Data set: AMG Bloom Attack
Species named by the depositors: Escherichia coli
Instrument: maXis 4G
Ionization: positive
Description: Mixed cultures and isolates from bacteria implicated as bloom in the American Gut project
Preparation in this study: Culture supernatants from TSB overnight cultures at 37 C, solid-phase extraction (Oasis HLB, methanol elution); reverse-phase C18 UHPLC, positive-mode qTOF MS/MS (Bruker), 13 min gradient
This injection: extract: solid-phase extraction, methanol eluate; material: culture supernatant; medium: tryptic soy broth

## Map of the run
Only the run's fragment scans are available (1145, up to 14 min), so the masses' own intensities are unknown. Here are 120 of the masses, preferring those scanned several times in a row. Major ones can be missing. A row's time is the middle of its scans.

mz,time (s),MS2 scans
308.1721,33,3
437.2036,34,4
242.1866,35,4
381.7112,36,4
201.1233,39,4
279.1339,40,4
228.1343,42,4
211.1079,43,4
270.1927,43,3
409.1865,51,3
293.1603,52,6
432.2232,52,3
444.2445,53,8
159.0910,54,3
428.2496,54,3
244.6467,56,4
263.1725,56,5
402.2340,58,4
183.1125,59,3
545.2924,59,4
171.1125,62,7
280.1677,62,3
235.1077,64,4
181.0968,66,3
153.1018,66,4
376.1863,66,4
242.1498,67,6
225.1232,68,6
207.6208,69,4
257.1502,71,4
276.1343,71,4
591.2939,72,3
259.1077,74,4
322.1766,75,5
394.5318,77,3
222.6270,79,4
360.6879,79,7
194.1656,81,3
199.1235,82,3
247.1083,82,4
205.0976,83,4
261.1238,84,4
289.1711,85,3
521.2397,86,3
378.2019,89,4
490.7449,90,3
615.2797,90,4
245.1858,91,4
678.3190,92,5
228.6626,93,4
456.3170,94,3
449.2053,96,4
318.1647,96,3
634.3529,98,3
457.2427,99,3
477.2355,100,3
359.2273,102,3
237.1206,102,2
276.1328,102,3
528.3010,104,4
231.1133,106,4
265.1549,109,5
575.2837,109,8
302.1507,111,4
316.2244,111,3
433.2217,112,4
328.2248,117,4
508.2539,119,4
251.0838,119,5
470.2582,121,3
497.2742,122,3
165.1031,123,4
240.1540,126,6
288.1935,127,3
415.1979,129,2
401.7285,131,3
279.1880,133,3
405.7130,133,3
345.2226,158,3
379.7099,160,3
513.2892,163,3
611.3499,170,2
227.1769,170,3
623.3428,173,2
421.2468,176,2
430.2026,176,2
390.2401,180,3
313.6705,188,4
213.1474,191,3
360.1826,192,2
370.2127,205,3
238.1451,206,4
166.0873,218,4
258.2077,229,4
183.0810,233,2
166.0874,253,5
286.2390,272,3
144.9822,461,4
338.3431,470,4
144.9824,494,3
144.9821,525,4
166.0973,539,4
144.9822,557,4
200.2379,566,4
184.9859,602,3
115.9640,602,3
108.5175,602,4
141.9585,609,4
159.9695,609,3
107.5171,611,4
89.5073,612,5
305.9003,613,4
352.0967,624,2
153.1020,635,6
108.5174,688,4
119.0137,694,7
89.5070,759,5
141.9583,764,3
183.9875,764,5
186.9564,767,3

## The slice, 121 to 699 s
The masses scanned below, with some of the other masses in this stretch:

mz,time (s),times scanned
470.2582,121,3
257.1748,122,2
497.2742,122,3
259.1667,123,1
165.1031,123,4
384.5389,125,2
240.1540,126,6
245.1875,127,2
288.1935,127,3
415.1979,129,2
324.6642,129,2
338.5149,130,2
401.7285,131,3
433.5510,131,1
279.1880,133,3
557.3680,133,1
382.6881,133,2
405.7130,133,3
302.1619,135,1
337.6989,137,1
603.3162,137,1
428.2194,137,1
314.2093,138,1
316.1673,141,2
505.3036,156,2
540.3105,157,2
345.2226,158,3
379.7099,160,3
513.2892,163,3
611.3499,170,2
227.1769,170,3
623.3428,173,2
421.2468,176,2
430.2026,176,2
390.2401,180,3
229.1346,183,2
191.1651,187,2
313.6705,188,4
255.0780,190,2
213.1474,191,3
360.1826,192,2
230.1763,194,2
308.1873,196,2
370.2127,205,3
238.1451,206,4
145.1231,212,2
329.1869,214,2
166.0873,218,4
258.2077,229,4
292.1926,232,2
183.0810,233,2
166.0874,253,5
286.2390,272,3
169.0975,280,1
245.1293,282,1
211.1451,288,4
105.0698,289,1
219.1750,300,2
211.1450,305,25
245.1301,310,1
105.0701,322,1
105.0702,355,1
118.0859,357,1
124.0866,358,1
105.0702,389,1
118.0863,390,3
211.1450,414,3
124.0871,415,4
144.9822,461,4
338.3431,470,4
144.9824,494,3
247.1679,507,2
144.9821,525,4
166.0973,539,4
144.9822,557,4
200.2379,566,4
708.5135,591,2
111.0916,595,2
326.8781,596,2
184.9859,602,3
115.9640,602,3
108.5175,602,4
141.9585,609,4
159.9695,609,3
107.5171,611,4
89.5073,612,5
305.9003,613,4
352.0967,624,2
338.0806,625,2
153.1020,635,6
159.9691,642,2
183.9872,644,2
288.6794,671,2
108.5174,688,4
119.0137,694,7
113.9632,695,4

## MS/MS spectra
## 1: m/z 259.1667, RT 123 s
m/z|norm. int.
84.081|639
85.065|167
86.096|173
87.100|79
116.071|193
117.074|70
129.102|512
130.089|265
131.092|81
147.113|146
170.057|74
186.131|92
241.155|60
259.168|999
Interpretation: Ion formula probably C12H23N2O4+. Class: Carboxylic acids and derivatives.
Peaks:
m/z 259.168 precursor
m/z 241.155 C12H21N2O3+ (H2O lost)
m/z 147.113 C6H15N2O2+ (C6H8O2 lost)
m/z 129.102 C6H13N2O+ (C6H10O3 lost)
m/z 116.071 C5H10NO2+ (C7H13NO2 lost)
m/z 86.096 C5H12N+ (C7H11NO4 lost)
m/z 85.065 C5H9O+ (C7H14N2O3 lost)
m/z 84.081 C5H10N+ (C7H13NO4 lost)

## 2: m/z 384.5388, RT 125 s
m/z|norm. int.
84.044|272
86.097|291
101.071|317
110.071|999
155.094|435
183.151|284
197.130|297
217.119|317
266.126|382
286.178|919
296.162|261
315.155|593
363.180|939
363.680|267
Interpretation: Fragments with one fitting formula: 101.071 C4H9N2O+, 86.097 C5H12N+. Commonly read as 86.097 (leucine or isoleucine immonium), though other structures fit.

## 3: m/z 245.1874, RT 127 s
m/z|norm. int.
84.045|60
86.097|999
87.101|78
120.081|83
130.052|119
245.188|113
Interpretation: Likely H-Ile-Leu-OH, CCC(C)C(N)C(=O)NC(CC(C)C)C(=O)O or a close isomer (C12H24N2O3, [M+H]+). Class: Carboxylic acids and derivatives.
Peaks:
m/z 245.188 precursor
m/z 130.052 C5H8NO3+ (C7H17N lost)
m/z 120.081 C8H10N+
m/z 86.097 C5H12N+ (C7H13NO3 lost)
m/z 84.045 C4H6NO+ (C8H19NO2 lost)

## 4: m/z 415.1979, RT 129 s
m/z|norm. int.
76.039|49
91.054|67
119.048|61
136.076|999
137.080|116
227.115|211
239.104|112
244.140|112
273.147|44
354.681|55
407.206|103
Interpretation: Ranked ion formulas (unconfirmed): C21H27N4O5+, score 0.10.

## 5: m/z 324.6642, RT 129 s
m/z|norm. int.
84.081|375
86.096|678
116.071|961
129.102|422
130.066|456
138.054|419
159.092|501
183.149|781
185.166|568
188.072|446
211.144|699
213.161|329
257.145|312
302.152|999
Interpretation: Fragments with one fitting formula: 116.071 C5H10NO2+, 86.096 C5H12N+, 84.081 C5H10N+. Commonly read as 86.096 (leucine or isoleucine immonium), 84.081 (lysine or pipecolate immonium), though other structures fit.

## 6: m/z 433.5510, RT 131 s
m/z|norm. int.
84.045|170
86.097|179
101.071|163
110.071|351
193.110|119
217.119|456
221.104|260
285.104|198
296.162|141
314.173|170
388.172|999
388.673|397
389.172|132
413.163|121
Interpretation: Fragments with one fitting formula: 101.071 C4H9N2O+, 86.097 C5H12N+. Commonly read as 86.097 (leucine or isoleucine immonium), though other structures fit.

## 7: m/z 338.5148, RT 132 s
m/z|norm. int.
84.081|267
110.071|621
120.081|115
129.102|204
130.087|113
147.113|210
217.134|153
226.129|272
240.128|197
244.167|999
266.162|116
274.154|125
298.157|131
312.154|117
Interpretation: Fragments with one fitting formula: 84.081 C5H10N+. Commonly read as 84.081 (lysine or pipecolate immonium), though other structures fit.

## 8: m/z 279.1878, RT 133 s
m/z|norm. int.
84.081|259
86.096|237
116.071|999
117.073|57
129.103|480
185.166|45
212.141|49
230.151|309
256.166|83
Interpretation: Fragments with one fitting formula: 116.071 C5H10NO2+, 86.096 C5H12N+, 84.081 C5H10N+. Commonly read as 86.096 (leucine or isoleucine immonium), 84.081 (lysine or pipecolate immonium), though other structures fit.

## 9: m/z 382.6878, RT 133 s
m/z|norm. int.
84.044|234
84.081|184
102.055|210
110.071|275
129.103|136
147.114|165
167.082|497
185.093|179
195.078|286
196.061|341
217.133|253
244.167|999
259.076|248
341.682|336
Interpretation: Fragments with one fitting formula: 102.055 C4H8NO2+, 84.081 C5H10N+. Commonly read as 84.081 (lysine or pipecolate immonium), though other structures fit.

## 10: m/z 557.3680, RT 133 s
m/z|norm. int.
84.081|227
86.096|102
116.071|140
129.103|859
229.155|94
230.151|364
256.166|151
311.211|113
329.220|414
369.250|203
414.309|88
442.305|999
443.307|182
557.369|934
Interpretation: [M+H]+ of C26H48N6O7; a weak lead is CCC(C)C(NC(=O)C(NC(=O)C(CCCCN)NC(=O)C(N)C(C)O)C(C)C)C(=O)N1CCCC1C(=O)O or something close to it.
Structure candidates for C26H48N6O7 [M+H]+, most likely first:
CCC(C)C(NC(=O)C(NC(=O)C(CCCCN)NC(=O)C(N)C(C)O)C(C)C)C(=O)N1CCCC1C(=O)O 0.16
none of these 0.84
Peaks:
m/z 557.369 precursor
m/z 442.305 C21H40N5O5+ (C5H9NO2 lost)
m/z 329.220 C15H29N4O4+
m/z 311.211 C15H27N4O3+
m/z 256.166 C12H22N3O3+
m/z 230.151 C10H20N3O3+
m/z 229.155 C11H21N2O3+
m/z 129.103 C6H13N2O+
m/z 116.071 C5H10NO2+
m/z 86.096 C5H12N+
m/z 84.081 C5H10N+

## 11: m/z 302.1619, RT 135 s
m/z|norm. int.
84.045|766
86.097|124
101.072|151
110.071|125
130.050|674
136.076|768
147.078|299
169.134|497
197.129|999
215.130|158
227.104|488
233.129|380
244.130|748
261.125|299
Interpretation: Fragments with one fitting formula: 101.072 C4H9N2O+, 86.097 C5H12N+. Ranked ion formulas (unconfirmed): C15H20N5O2+, score 0.41.

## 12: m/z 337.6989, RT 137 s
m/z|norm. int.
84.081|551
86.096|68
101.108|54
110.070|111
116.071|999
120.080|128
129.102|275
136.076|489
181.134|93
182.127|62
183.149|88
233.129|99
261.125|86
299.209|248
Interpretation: Fragments with one fitting formula: 116.071 C5H10NO2+, 101.108 C5H13N2+, 86.096 C5H12N+, 84.081 C5H10N+. Commonly read as 84.081 (lysine or pipecolate immonium), though other structures fit.

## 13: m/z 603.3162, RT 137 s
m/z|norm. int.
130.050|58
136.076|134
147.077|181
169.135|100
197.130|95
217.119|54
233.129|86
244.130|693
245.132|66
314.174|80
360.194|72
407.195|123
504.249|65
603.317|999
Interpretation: Likely CC(C)C(N)C(=O)N1CCCC1C(=O)NC(Cc1ccc(O)cc1)C(=O)N1CCCC1C(=O)NC(CCC(N)=O)C(=O)O or a close isomer (C29H42N6O8, [M+H]+). Class: Polypeptides.
Peaks:
m/z 603.317 precursor
m/z 504.249 C24H34N5O7+ (C5H9NO lost)
m/z 244.130 C10H18N3O4+
m/z 233.129 C13H17N2O2+
m/z 197.130 C10H17N2O2+
m/z 169.135 C9H17N2O+
m/z 147.077 C5H11N2O3+
m/z 136.076 C8H10NO+
m/z 130.050 C5H8NO3+

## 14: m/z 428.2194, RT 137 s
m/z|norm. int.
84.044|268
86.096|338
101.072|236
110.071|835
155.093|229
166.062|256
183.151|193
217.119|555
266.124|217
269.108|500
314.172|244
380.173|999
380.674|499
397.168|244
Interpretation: Fragments with one fitting formula: 101.072 C4H9N2O+, 86.096 C5H12N+. Commonly read as 86.096 (leucine or isoleucine immonium), though other structures fit. Ranked ion formulas (unconfirmed): C23H30N3O5+, score 0.25.

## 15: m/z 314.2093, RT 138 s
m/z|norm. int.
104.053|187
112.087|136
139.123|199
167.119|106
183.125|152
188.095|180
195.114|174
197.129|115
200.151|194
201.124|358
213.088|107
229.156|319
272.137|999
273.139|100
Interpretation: Composition C15H28N3O4+; not identified further. Class: Carboxylic acids and derivatives. A better scan would help confirm this.
Peaks:
m/z 229.156 C11H21N2O3+ (C4H7NO lost)
m/z 213.088 C9H13N2O4+ (C6H15N lost)
m/z 201.124 C9H17N2O3+ (C6H11NO lost)
m/z 197.129 C10H17N2O2+ (C5H11NO2 lost)
m/z 195.114 C10H15N2O2+ (C5H13NO2 lost)
m/z 167.119 C9H15N2O+ (C6H13NO3 lost)
m/z 139.123 C8H15N2+ (C7H13NO4 lost)
m/z 112.087 C5H10N3+

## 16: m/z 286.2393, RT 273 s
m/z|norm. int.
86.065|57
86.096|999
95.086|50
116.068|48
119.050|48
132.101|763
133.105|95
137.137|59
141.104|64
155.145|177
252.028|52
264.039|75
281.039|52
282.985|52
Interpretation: [M+H]+ of C16H31NO3; a weak lead is Leu-C10:0, CCCCCCCCCC(=O)NC(CC(C)C)C(=O)O or something close to it. A better scan would help confirm this.
Structure candidates for C16H31NO3 [M+H]+, most likely first:
Leu-C10:0, CCCCCCCCCC(=O)NC(CC(C)C)C(=O)O 0.18
2-(decanoylamino)hexanoic acid, CCCCCCCCCC(=O)NC(CCCC)C(=O)O 0.10
2-(decanoylamino)-3-methylpentanoic acid, CCCCCCCCCC(=O)NC(C(=O)O)C(C)CC (in silico) 0.05
none of these 0.67
Peaks:
m/z 155.145 C10H19O+ (C6H13NO2 lost)
m/z 132.101 C6H14NO2+ (C10H18O lost)
m/z 119.050 C8H7O+
m/z 95.086 C7H11+ (C9H21NO3 lost)
m/z 86.096 C5H12N+

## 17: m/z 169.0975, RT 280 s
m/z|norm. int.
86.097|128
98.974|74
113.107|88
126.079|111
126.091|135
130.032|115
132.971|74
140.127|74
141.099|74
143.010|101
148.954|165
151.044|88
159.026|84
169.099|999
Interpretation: Ion formula probably C8H13N2O2+. A better scan would help confirm this.

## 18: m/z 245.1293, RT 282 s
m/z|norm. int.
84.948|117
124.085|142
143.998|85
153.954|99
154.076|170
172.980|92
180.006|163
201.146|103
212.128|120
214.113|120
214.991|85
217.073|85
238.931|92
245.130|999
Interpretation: Composition C14H17N2O2+; not identified further. A better scan would help confirm this.

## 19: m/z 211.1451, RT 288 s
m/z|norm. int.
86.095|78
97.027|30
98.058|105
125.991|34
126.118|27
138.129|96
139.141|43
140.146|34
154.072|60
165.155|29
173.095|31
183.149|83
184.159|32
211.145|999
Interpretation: Ion formula probably C11H19N2O2+.

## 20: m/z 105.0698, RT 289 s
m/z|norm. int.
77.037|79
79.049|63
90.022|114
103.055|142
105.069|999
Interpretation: Composition C8H9+; not identified further. A better scan would help confirm this.

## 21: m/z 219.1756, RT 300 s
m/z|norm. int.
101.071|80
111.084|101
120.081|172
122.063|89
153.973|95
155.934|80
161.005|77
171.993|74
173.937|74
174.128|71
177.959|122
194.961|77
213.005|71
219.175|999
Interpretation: Unassigned.

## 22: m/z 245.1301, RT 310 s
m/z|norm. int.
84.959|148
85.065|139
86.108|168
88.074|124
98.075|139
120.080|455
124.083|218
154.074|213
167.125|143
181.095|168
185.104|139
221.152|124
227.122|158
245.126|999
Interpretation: Ion formula probably C14H17N2O2+.

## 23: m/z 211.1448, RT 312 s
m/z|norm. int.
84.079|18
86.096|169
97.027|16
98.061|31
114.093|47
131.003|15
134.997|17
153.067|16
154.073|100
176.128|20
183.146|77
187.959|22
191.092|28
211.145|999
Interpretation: C11H19N2O2+; most likely C11H18N2O2 as [M+H]+. No structure assigned. Class: Carboxylic acids and derivatives.
Structure candidates for C11H18N2O2 [M+H]+, most likely first:
Cyclo(proline-leucine), CC(C)CC1NC(=O)C2CCCN2C1=O 0.34
CCCCC1NC(=O)C2CCCN2C1=O 0.04
none of these 0.62
Peaks:
m/z 211.145 precursor
m/z 153.067 C7H9N2O2+ (C4H10 lost)
m/z 114.093 C6H12NO+ (C5H7NO lost)
m/z 98.061 C5H8NO+ (C6H11NO lost)
m/z 97.027 C5H5O2+ (C6H14N2 lost)
m/z 86.096 C5H12N+ (C6H7NO2 lost)
m/z 84.079 C5H10N+ (C6H9NO2 lost)

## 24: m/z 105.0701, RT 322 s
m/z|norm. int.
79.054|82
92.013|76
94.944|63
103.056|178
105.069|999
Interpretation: Composition C8H9+; not identified further. A better scan would help confirm this.

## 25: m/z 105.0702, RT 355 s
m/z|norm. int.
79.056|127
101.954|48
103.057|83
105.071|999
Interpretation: Ion formula probably C8H9+.

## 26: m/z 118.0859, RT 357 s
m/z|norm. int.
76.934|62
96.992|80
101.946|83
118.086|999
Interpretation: Ion formula probably C5H12NO2+. A better scan would help confirm this.

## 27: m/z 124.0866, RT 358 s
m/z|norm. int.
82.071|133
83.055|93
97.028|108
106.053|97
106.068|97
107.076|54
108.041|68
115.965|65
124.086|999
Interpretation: Composition C6H10N3+; not identified further. A better scan would help confirm this.

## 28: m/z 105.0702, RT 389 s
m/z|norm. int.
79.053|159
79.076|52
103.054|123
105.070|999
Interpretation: Composition C8H9+; not identified further.

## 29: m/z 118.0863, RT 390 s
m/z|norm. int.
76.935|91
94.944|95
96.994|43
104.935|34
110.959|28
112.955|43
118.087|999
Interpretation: Ion formula probably C5H12NO2+. A better scan would help confirm this.

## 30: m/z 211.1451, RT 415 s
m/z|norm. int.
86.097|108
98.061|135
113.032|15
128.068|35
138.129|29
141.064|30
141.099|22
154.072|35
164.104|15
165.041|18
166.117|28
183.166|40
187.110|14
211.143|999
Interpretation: C11H19N2O2+; most likely C11H18N2O2 as [M+H]+. No structure assigned. Class: Carboxylic acids and derivatives.
Structure candidates for C11H18N2O2 [M+H]+, most likely first:
Cyclo(proline-leucine), CC(C)CC1NC(=O)C2CCCN2C1=O 0.15
none of these 0.85
Peaks:
m/z 211.143 precursor
m/z 138.129 C9H16N+ (C2H3NO2 lost)
m/z 98.061 C5H8NO+ (C6H11NO lost)
m/z 86.097 C5H12N+ (C6H7NO2 lost)

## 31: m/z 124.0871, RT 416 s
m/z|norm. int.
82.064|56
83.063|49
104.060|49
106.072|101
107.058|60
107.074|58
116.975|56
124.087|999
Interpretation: Composition C6H10N3+; not identified further.

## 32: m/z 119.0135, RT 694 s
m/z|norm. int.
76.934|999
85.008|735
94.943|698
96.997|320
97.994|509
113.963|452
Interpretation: Likely inorganic or metal-containing ion. A better scan would help confirm this.

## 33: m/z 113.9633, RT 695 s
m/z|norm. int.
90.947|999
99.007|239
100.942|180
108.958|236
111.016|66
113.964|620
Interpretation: Likely inorganic or metal-containing ion.

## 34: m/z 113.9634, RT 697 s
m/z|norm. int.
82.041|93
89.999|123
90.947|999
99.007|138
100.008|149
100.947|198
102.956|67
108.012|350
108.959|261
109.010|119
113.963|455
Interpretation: Likely inorganic or metal-containing ion.

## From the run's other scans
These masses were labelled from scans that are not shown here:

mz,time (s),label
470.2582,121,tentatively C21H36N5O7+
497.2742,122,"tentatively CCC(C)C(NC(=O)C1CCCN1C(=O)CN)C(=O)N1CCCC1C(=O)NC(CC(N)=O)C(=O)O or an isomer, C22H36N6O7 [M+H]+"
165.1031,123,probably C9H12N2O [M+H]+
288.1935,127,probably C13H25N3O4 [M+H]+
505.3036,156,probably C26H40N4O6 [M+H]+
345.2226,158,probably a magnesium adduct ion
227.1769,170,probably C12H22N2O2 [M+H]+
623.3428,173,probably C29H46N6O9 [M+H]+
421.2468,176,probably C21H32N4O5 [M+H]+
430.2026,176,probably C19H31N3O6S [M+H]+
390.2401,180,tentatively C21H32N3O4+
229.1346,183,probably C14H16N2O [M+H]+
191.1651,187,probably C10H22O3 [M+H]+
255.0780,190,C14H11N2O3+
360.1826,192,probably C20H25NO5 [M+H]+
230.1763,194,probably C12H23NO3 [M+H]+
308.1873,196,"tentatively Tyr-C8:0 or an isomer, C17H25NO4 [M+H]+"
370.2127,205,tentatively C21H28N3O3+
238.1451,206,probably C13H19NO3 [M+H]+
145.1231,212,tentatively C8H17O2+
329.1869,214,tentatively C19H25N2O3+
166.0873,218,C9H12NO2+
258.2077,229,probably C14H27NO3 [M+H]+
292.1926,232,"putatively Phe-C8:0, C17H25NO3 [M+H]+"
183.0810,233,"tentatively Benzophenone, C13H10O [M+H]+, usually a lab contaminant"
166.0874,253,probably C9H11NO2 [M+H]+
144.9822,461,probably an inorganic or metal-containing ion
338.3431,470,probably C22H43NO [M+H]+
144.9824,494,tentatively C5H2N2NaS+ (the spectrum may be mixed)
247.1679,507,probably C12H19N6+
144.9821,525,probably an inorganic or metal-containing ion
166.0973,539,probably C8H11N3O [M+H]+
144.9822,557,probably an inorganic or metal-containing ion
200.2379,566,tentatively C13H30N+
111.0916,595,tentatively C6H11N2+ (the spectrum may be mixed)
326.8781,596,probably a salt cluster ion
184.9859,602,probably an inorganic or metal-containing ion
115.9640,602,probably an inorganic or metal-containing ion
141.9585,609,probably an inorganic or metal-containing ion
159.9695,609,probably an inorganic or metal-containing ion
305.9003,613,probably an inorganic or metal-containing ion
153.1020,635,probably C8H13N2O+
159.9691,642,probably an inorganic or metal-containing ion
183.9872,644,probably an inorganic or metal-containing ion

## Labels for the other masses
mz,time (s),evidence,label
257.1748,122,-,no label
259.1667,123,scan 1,tentatively C12H23N2O4+
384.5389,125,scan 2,no label
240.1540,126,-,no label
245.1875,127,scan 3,"likely H-Ile-Leu-OH or an isomer, C12H24N2O3 [M+H]+"
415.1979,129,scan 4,no label
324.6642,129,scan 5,no label
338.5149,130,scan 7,no label
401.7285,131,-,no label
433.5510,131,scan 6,no label
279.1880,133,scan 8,no label
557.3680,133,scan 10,"tentatively CCC(C)C(NC(=O)C(NC(=O)C(CCCCN)NC(=O)C(N)C(C)O)C(C)C)C(=O)N1CCCC1C(=O)O or an isomer, C26H48N6O7 [M+H]+"
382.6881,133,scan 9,no label
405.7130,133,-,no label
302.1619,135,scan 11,no label
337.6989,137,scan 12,no label
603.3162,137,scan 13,"likely CC(C)C(N)C(=O)N1CCCC1C(=O)NC(Cc1ccc(O)cc1)C(=O)N1CCCC1C(=O)NC(CCC(N)=O)C(=O)O or an isomer, C29H42N6O8 [M+H]+"
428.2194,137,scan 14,no label
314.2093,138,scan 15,probably C15H28N3O4+
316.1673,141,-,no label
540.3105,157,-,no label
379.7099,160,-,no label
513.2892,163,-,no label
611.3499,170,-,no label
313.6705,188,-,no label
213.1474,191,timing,probably [M+Na]+ of the molecule that gives 191.1651 (C10H22O3)
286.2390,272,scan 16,"tentatively Leu-C10:0 or an isomer, C16H31NO3 [M+H]+"
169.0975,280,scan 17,tentatively C8H13N2O2+
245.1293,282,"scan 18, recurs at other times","probably C14H17N2O2+ (perhaps background, or a peak's tail)"
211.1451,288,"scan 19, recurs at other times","tentatively C11H19N2O2+ (perhaps background, or a peak's tail)"
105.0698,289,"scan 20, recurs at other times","probably C8H9+ (perhaps background, or a peak's tail)"
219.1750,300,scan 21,no label
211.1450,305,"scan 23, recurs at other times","probably C11H18N2O2 [M+H]+ (perhaps background, or a peak's tail)"
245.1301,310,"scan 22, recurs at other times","tentatively C14H17N2O2+ (perhaps background, or a peak's tail)"
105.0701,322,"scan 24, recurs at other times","probably C8H9+ (perhaps background, or a peak's tail)"
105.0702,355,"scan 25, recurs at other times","tentatively C8H9+ (perhaps background, or a peak's tail)"
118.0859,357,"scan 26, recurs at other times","tentatively C5H12NO2+ (perhaps background, or a peak's tail)"
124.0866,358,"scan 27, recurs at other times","probably C6H10N3+ (perhaps background, or a peak's tail)"
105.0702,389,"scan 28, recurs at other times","probably C8H9+ (perhaps background, or a peak's tail)"
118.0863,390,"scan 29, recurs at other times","tentatively C5H12NO2+ (perhaps background, or a peak's tail)"
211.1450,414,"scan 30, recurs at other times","probably C11H18N2O2 [M+H]+ (perhaps background, or a peak's tail)"
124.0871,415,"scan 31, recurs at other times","probably C6H10N3+ (perhaps background, or a peak's tail)"
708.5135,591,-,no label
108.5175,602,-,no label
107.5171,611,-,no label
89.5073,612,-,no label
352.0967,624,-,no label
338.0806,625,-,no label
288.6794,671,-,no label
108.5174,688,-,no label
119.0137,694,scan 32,probably an inorganic or metal-containing ion
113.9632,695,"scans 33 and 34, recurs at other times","probably an inorganic or metal-containing ion (perhaps background, or a peak's tail)"

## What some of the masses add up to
- At 187 s, 2 masses probably come from one molecule, C10H22O3: 191.1651 [M+H]+ and 213.1474 [M+Na]+.